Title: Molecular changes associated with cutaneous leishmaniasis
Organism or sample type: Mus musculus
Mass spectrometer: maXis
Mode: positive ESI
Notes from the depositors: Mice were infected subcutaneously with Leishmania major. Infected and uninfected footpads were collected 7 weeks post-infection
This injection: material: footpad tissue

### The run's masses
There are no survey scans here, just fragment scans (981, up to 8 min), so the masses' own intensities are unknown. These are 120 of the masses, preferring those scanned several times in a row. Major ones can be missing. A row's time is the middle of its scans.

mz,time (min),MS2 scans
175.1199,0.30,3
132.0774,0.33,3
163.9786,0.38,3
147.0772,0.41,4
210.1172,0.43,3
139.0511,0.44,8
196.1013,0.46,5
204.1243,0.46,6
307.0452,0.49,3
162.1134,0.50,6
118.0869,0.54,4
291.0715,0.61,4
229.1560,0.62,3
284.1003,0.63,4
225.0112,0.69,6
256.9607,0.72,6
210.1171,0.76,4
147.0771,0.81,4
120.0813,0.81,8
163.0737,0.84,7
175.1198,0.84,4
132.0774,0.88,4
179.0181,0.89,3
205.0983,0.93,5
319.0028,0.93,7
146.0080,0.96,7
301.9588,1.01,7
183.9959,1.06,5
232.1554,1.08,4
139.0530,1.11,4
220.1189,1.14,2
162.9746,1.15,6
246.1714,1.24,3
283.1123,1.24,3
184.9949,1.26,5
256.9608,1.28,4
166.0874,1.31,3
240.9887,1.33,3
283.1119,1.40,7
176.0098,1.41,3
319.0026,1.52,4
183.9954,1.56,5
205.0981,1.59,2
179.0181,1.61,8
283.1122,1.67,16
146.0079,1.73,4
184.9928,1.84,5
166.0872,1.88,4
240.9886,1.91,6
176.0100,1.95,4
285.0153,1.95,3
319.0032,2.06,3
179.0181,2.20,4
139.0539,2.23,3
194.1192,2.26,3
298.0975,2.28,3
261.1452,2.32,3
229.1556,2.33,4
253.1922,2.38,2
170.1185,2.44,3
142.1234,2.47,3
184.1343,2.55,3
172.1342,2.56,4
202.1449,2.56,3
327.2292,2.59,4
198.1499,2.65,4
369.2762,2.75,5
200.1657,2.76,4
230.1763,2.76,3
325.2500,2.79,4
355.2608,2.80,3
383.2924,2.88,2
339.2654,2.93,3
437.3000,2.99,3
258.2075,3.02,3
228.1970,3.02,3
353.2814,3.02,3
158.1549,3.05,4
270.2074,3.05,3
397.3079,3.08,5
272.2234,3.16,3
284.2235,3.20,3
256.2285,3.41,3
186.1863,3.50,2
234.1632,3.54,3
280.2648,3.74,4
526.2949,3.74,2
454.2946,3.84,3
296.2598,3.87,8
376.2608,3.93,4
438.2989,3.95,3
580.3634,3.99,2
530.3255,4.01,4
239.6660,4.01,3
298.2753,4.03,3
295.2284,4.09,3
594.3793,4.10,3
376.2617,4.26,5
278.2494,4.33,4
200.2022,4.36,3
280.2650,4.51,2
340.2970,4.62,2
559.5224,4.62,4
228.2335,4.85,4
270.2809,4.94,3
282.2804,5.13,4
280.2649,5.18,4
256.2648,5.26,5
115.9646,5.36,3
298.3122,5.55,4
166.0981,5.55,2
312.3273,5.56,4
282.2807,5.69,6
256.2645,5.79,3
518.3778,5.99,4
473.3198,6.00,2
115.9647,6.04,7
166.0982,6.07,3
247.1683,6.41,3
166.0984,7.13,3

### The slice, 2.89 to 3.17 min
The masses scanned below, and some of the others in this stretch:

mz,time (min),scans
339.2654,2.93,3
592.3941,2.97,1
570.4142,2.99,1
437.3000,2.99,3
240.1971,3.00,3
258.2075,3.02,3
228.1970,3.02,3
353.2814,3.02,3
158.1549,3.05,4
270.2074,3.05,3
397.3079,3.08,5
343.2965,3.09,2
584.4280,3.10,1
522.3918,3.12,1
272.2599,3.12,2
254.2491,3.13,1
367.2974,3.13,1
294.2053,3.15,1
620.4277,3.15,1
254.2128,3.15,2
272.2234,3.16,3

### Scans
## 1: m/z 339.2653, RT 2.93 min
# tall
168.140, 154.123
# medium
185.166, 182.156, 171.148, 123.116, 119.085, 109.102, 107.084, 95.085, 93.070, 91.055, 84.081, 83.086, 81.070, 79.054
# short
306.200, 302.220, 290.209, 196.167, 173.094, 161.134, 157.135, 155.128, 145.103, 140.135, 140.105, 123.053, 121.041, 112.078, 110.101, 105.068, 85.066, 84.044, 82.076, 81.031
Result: Tentative composition C19H35N2O3+. (p = 0.63).
Peaks:
79.054 = C6H7+
81.070 = C6H9+
83.086 = C6H11+
84.044 = C4H6NO+
84.081 = C5H10N+
85.066 = C5H9O+
91.055 = C7H7+
93.070 = C7H9+
95.085 = C7H11+
105.068 = C8H9+
109.102 = C8H13+
112.078 = C6H10NO+
119.085 = C9H11+
121.041 = C6H5N2O+
123.116 = C9H15+
145.103 = C11H13+
154.123 = C9H16NO+
157.135 = C8H17N2O+
161.134 = C12H17+
168.140 = C10H18NO+
171.148 = C9H19N2O+
182.156 = C11H20NO+
185.166 = C10H21N2O+
290.209 = C18H28NO2+

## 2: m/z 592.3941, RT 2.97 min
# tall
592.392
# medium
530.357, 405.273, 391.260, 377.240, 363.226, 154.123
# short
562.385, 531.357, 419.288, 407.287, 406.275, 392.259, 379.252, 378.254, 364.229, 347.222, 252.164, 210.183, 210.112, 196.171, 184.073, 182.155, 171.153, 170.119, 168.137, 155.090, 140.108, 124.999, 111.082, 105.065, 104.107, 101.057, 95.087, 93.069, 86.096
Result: Mass differences fit CH2O to 562.385. Small ions: 104.107 C5H14NO+, 95.087 C7H11+, 86.096 C5H12N+. Formula: undetermined. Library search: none.

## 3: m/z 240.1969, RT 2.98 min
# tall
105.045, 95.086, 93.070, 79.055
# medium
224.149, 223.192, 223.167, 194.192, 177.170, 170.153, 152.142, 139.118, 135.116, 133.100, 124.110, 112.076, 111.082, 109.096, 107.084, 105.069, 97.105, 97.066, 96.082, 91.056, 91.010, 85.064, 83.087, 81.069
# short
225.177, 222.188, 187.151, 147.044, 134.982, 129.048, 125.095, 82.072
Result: Tentative composition C14H26NO2+. (p = 0.66).
Peaks:
79.055 = C6H7+
81.069 = C6H9+
83.087 = C6H11+
85.064 = C5H9O+
91.056 = C7H7+
93.070 = C7H9+
95.086 = C7H11+
96.082 = C6H10N+
97.066 = C6H9O+
105.069 = C8H9+
107.084 = C8H11+
111.082 = C7H11O+
112.076 = C6H10NO+
125.095 = C8H13O+
135.116 = C10H15+
152.142 = C10H18N+ loss of C4H8O2
170.153 = C10H20NO+ loss of C4H6O
194.192 = C13H24N+ loss of CH2O2

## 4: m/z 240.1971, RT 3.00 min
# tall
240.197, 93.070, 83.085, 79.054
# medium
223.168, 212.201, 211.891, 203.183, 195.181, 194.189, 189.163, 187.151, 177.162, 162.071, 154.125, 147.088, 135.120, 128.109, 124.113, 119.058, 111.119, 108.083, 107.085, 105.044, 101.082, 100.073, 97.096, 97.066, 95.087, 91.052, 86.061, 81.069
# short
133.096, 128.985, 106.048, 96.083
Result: Tentative composition C14H26NO2+. (p = 0.84).
Peaks:
79.054 = C6H7+
81.069 = C6H9+
83.085 = C6H11+
86.061 = C4H8NO+
93.070 = C7H9+
95.087 = C7H11+
97.066 = C6H9O+
107.085 = C8H11+
124.113 = C8H14N+
128.109 = C7H14NO+
154.125 = C9H16NO+ loss of C5H10O
177.162 = C13H21+ loss of CH5NO2
194.189 = C13H24N+ loss of CH2O2
212.201 = C13H26NO+ loss of CO
223.168 = C14H23O2+ loss of NH3
240.197 = C14H26NO2+ (precursor)

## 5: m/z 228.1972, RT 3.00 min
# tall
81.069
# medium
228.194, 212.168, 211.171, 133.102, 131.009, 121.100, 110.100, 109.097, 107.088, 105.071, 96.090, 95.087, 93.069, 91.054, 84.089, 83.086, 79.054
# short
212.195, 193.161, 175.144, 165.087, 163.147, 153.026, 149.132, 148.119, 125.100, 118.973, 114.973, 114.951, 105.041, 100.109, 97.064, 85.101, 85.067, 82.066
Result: Tentative composition C13H26NO2+. (p = 0.86).
Peaks:
79.054 = C6H7+
81.069 = C6H9+
82.066 = C5H8N+
83.086 = C6H11+
85.067 = C5H9O+
85.101 = C6H13+
91.054 = C7H7+
93.069 = C7H9+
95.087 = C7H11+
97.064 = C6H9O+
105.071 = C8H9+
121.100 = C9H13+
133.102 = C10H13+
149.132 = C11H17+
163.147 = C12H19+
193.161 = C13H21O+ loss of H2O + NH3
211.171 = C13H23O2+ loss of NH3
228.194 = C13H26NO2+ (precursor)

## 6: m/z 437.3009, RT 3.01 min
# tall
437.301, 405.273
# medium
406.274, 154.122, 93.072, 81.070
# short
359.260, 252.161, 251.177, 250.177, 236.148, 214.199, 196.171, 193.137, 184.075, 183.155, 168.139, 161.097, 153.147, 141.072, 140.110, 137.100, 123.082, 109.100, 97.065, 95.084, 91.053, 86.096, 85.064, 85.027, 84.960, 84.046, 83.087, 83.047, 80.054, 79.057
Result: Mass differences fit CH4O to 405.273. Small ions: 86.096 C5H12N+, 84.046 C4H6NO+, 83.087 C6H11+. Formula: undetermined. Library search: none.

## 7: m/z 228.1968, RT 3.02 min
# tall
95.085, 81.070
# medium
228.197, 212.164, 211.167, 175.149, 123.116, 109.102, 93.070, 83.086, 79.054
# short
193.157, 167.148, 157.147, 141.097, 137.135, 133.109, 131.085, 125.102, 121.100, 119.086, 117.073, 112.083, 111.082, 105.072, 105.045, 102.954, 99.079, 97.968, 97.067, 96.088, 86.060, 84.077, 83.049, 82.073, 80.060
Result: Likely formula C13H22O2 ([M+NH4]+, ion C13H26NO2+). (p = 0.72).
Peaks:
79.054 = C6H7+
81.070 = C6H9+
83.049 = C5H7O+
83.086 = C6H11+
93.070 = C7H9+
95.085 = C7H11+
97.067 = C6H9O+
99.079 = C6H11O+
109.102 = C8H13+
111.082 = C7H11O+
119.086 = C9H11+
121.100 = C9H13+
123.116 = C9H15+
175.149 = C13H19+ loss of 2 H2O + NH3
193.157 = C13H21O+ loss of H2O + NH3
211.167 = C13H23O2+ loss of NH3
212.164 = C12H22NO2+ loss of CH4
228.197 = C13H26NO2+ (precursor)

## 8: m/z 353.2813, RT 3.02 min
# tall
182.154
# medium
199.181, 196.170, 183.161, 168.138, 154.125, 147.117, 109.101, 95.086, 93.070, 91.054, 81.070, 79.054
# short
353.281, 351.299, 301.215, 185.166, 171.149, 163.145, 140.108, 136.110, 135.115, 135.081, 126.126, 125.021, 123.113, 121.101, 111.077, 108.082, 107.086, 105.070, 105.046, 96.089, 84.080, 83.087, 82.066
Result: Small ions: 126.126 C8H16N+, 108.082 C7H10N+, 84.080 C5H10N+, 83.087 C6H11+, 82.066 C5H8N+. Formula: undetermined. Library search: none.

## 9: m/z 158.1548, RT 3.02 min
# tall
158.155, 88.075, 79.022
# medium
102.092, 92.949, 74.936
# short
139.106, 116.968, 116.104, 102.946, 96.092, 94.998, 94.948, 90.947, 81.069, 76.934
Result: Likely formula C9H19NO ([M+H]+, ion C9H20NO+).

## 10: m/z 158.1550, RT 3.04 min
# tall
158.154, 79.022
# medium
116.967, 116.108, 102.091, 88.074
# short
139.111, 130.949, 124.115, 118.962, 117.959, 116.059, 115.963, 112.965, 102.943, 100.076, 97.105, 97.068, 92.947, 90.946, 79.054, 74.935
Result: The ion is C9H20NO+. This scan alone may not settle the call.

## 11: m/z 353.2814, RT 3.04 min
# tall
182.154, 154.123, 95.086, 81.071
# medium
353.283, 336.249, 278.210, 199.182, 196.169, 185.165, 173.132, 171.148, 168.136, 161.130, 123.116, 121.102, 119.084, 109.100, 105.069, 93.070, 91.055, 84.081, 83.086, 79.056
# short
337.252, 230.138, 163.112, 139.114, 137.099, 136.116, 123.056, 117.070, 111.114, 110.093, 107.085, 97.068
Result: Formula candidates: C20H37N2O3+ 0.52. If right, neutral C20H36N2O3, [M+H]+. Under C20H37N2O3+: fragments: 337.252 C19H33N2O3+, 278.210 C17H28NO2+, 199.182 C11H23N2O+, 196.169 C12H22NO+, 185.165 C10H21N2O+, 182.154 C11H20NO+, 173.132 C13H17+, 171.148 C9H19N2O+, 163.112 C11H15O+, 161.130 C7H17N2O2+, 154.123 C9H16NO+, 123.116 C9H15+, 123.056 C6H7N2O+, 121.102 C9H13+, 119.084 C9H11+, 117.070 C9H9+, 109.100 C8H13+, 107.085 C8H11+, 105.069 C8H9+, 95.086 C7H11+, 93.070 C7H9+, 91.055 C7H7+, 84.081 C5H10N+, 83.086 C6H11+, 81.071 C6H9+, 79.056 C6H7+. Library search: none.

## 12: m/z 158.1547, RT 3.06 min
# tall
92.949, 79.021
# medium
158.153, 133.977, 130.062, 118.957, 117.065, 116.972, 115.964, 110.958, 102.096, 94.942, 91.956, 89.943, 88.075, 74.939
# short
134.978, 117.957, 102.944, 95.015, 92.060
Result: The ion is C9H20NO+. This scan alone may not settle the call. Much of the strong signal is not assigned to this ion.

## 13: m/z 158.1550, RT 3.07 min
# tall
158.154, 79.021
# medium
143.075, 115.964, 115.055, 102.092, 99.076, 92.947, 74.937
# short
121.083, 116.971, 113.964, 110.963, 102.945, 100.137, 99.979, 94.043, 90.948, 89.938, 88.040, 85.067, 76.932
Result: The ion is C9H20NO+. This scan alone may not settle the call. Much of the strong signal is not assigned to this ion.

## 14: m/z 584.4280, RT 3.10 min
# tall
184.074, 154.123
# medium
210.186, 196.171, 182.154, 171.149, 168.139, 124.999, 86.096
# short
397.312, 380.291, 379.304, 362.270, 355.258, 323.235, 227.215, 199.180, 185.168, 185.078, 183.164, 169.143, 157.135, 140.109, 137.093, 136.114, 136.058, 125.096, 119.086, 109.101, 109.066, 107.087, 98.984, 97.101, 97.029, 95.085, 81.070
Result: Small ions: 107.087 C8H11+, 97.101 C7H13+, 86.096 C5H12N+. Formula: undetermined. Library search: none.

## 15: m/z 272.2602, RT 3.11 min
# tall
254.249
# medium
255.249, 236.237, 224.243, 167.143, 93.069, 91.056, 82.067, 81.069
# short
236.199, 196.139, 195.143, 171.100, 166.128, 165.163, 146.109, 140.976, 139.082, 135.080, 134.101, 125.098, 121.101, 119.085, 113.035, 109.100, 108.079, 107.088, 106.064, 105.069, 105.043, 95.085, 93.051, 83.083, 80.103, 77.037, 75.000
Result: Likely formula C16H33NO2 ([M+H]+, ion C16H34NO2+). (p = 0.76).
Peaks:
81.069 = C6H9+
82.067 = C5H8N+
91.056 = C7H7+
93.069 = C7H9+
95.085 = C7H11+
105.069 = C8H9+
108.079 = C7H10N+
109.100 = C8H13+
119.085 = C9H11+
121.101 = C9H13+
236.237 = C16H30N+ loss of 2 H2O
254.249 = C16H32NO+ loss of H2O

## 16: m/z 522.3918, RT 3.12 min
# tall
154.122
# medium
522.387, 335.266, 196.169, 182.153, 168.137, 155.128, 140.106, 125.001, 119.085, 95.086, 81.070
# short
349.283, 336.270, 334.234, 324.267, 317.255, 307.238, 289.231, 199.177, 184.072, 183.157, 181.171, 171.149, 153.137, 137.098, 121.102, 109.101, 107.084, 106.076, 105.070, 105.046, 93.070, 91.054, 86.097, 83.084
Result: Small ions: 121.102 C9H13+, 86.097 C5H12N+, 83.084 C6H11+. Formula candidates: C29H52N3O5+ 0.17. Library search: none.

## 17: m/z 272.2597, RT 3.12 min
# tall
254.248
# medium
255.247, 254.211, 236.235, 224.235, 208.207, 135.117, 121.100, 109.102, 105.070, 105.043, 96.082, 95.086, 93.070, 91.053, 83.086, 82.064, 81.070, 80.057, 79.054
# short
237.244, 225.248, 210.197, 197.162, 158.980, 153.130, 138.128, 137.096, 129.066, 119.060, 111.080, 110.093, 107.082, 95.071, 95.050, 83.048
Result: Likely formula C16H33NO2 ([M+H]+, ion C16H34NO2+). (p = 0.87).
Peaks:
79.054 = C6H7+
81.070 = C6H9+
82.064 = C5H8N+
83.048 = C5H7O+
83.086 = C6H11+
91.053 = C7H7+
93.070 = C7H9+
95.050 = C6H7O+
95.086 = C7H11+
96.082 = C6H10N+
105.070 = C8H9+
109.102 = C8H13+
111.080 = C7H11O+
121.100 = C9H13+
135.117 = C10H15+
137.096 = C9H13O+
138.128 = C9H16N+
208.207 = C14H26N+
254.248 = C16H32NO+ loss of H2O

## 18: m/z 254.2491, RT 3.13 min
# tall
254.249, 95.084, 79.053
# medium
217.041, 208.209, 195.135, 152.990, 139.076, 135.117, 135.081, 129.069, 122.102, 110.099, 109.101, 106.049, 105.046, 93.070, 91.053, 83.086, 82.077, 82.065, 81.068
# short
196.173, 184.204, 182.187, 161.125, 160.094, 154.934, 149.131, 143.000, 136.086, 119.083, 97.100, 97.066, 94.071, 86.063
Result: Appears at about the same time as scan 15, and together they fit one molecule, C16H33NO2, as [M+H]+ there and [M+H-H2O]+ here. So this ion is probably C16H32NO+.
Peaks:
79.053 = C6H7+
81.068 = C6H9+
82.065 = C5H8N+
83.086 = C6H11+
91.053 = C7H7+
93.070 = C7H9+
95.084 = C7H11+
97.066 = C6H9O+
97.100 = C7H13+
109.101 = C8H13+
135.117 = C10H15+
254.249 = C16H32NO+ (precursor)

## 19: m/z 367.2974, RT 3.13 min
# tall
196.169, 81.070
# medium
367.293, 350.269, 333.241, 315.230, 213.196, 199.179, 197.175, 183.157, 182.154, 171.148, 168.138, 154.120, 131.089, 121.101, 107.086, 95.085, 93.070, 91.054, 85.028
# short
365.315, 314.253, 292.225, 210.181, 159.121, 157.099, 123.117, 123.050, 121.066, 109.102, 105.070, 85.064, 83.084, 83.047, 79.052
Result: Mass differences fit NH3 to 350.269. Formula candidates: C21H39N2O3+ 0.76. If right, neutral C21H38N2O3, [M+H]+. Under C21H39N2O3+: assigned ions: 350.269 C21H36NO3+, 292.225 C18H30NO2+, 213.196 C12H25N2O+, 199.179 C11H23N2O+, 196.169 C12H22NO+, 182.154 C11H20NO+, 171.148 C9H19N2O+, 168.138 C10H18NO+, 157.099 C7H13N2O2+, 123.117 C9H15+, 121.101 C9H13+, 121.066 C8H9O+, 109.102 C8H13+, 107.086 C8H11+, 105.070 C8H9+, 95.085 C7H11+, 93.070 C7H9+, 91.054 C7H7+, 85.064 C5H9O+, 85.028 C4H5O2+, 83.084 C6H11+, 81.070 C6H9+. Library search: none.

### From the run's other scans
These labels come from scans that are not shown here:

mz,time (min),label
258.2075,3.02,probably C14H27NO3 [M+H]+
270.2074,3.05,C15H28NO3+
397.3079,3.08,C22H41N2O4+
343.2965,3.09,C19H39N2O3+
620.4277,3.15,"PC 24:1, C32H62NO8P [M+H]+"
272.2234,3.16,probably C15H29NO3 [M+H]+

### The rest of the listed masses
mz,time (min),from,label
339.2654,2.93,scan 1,tentatively C19H35N2O3+
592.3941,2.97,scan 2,unknown
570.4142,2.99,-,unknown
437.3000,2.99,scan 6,unknown
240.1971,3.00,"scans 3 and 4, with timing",probably [M+H-H2O]+ of the molecule that gives 258.2075 (C14H27NO3)
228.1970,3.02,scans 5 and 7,probably C13H22O2 [M+NH4]+
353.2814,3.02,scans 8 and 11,unknown
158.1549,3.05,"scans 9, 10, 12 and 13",probably C9H19NO [M+H]+
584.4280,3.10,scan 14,unknown
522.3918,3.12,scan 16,unknown
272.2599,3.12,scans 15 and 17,probably C16H33NO2 [M+H]+
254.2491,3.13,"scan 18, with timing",probably [M+H-H2O]+ of the molecule that gives 272.2599 (C16H33NO2)
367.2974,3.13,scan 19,unknown
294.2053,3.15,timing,probably [M+Na]+ of the molecule that gives 272.2234 (C15H29NO3)
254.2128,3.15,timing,probably [M+H-H2O]+ of the molecule that gives 272.2234 (C15H29NO3)

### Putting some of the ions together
- At 3.02 min, 2 masses probably come from one molecule, C14H27NO3: 258.2075 [M+H]+ and 240.1971 [M+H-H2O]+.
- At 3.12 min, 2 masses probably come from one molecule, C16H33NO2: 272.2599 [M+H]+ and 254.2491 [M+H-H2O]+.
- At 3.16 min, 3 masses probably come from one molecule, C15H29NO3: 272.2234 [M+H]+, 294.2053 [M+Na]+ and 254.2128 [M+H-H2O]+.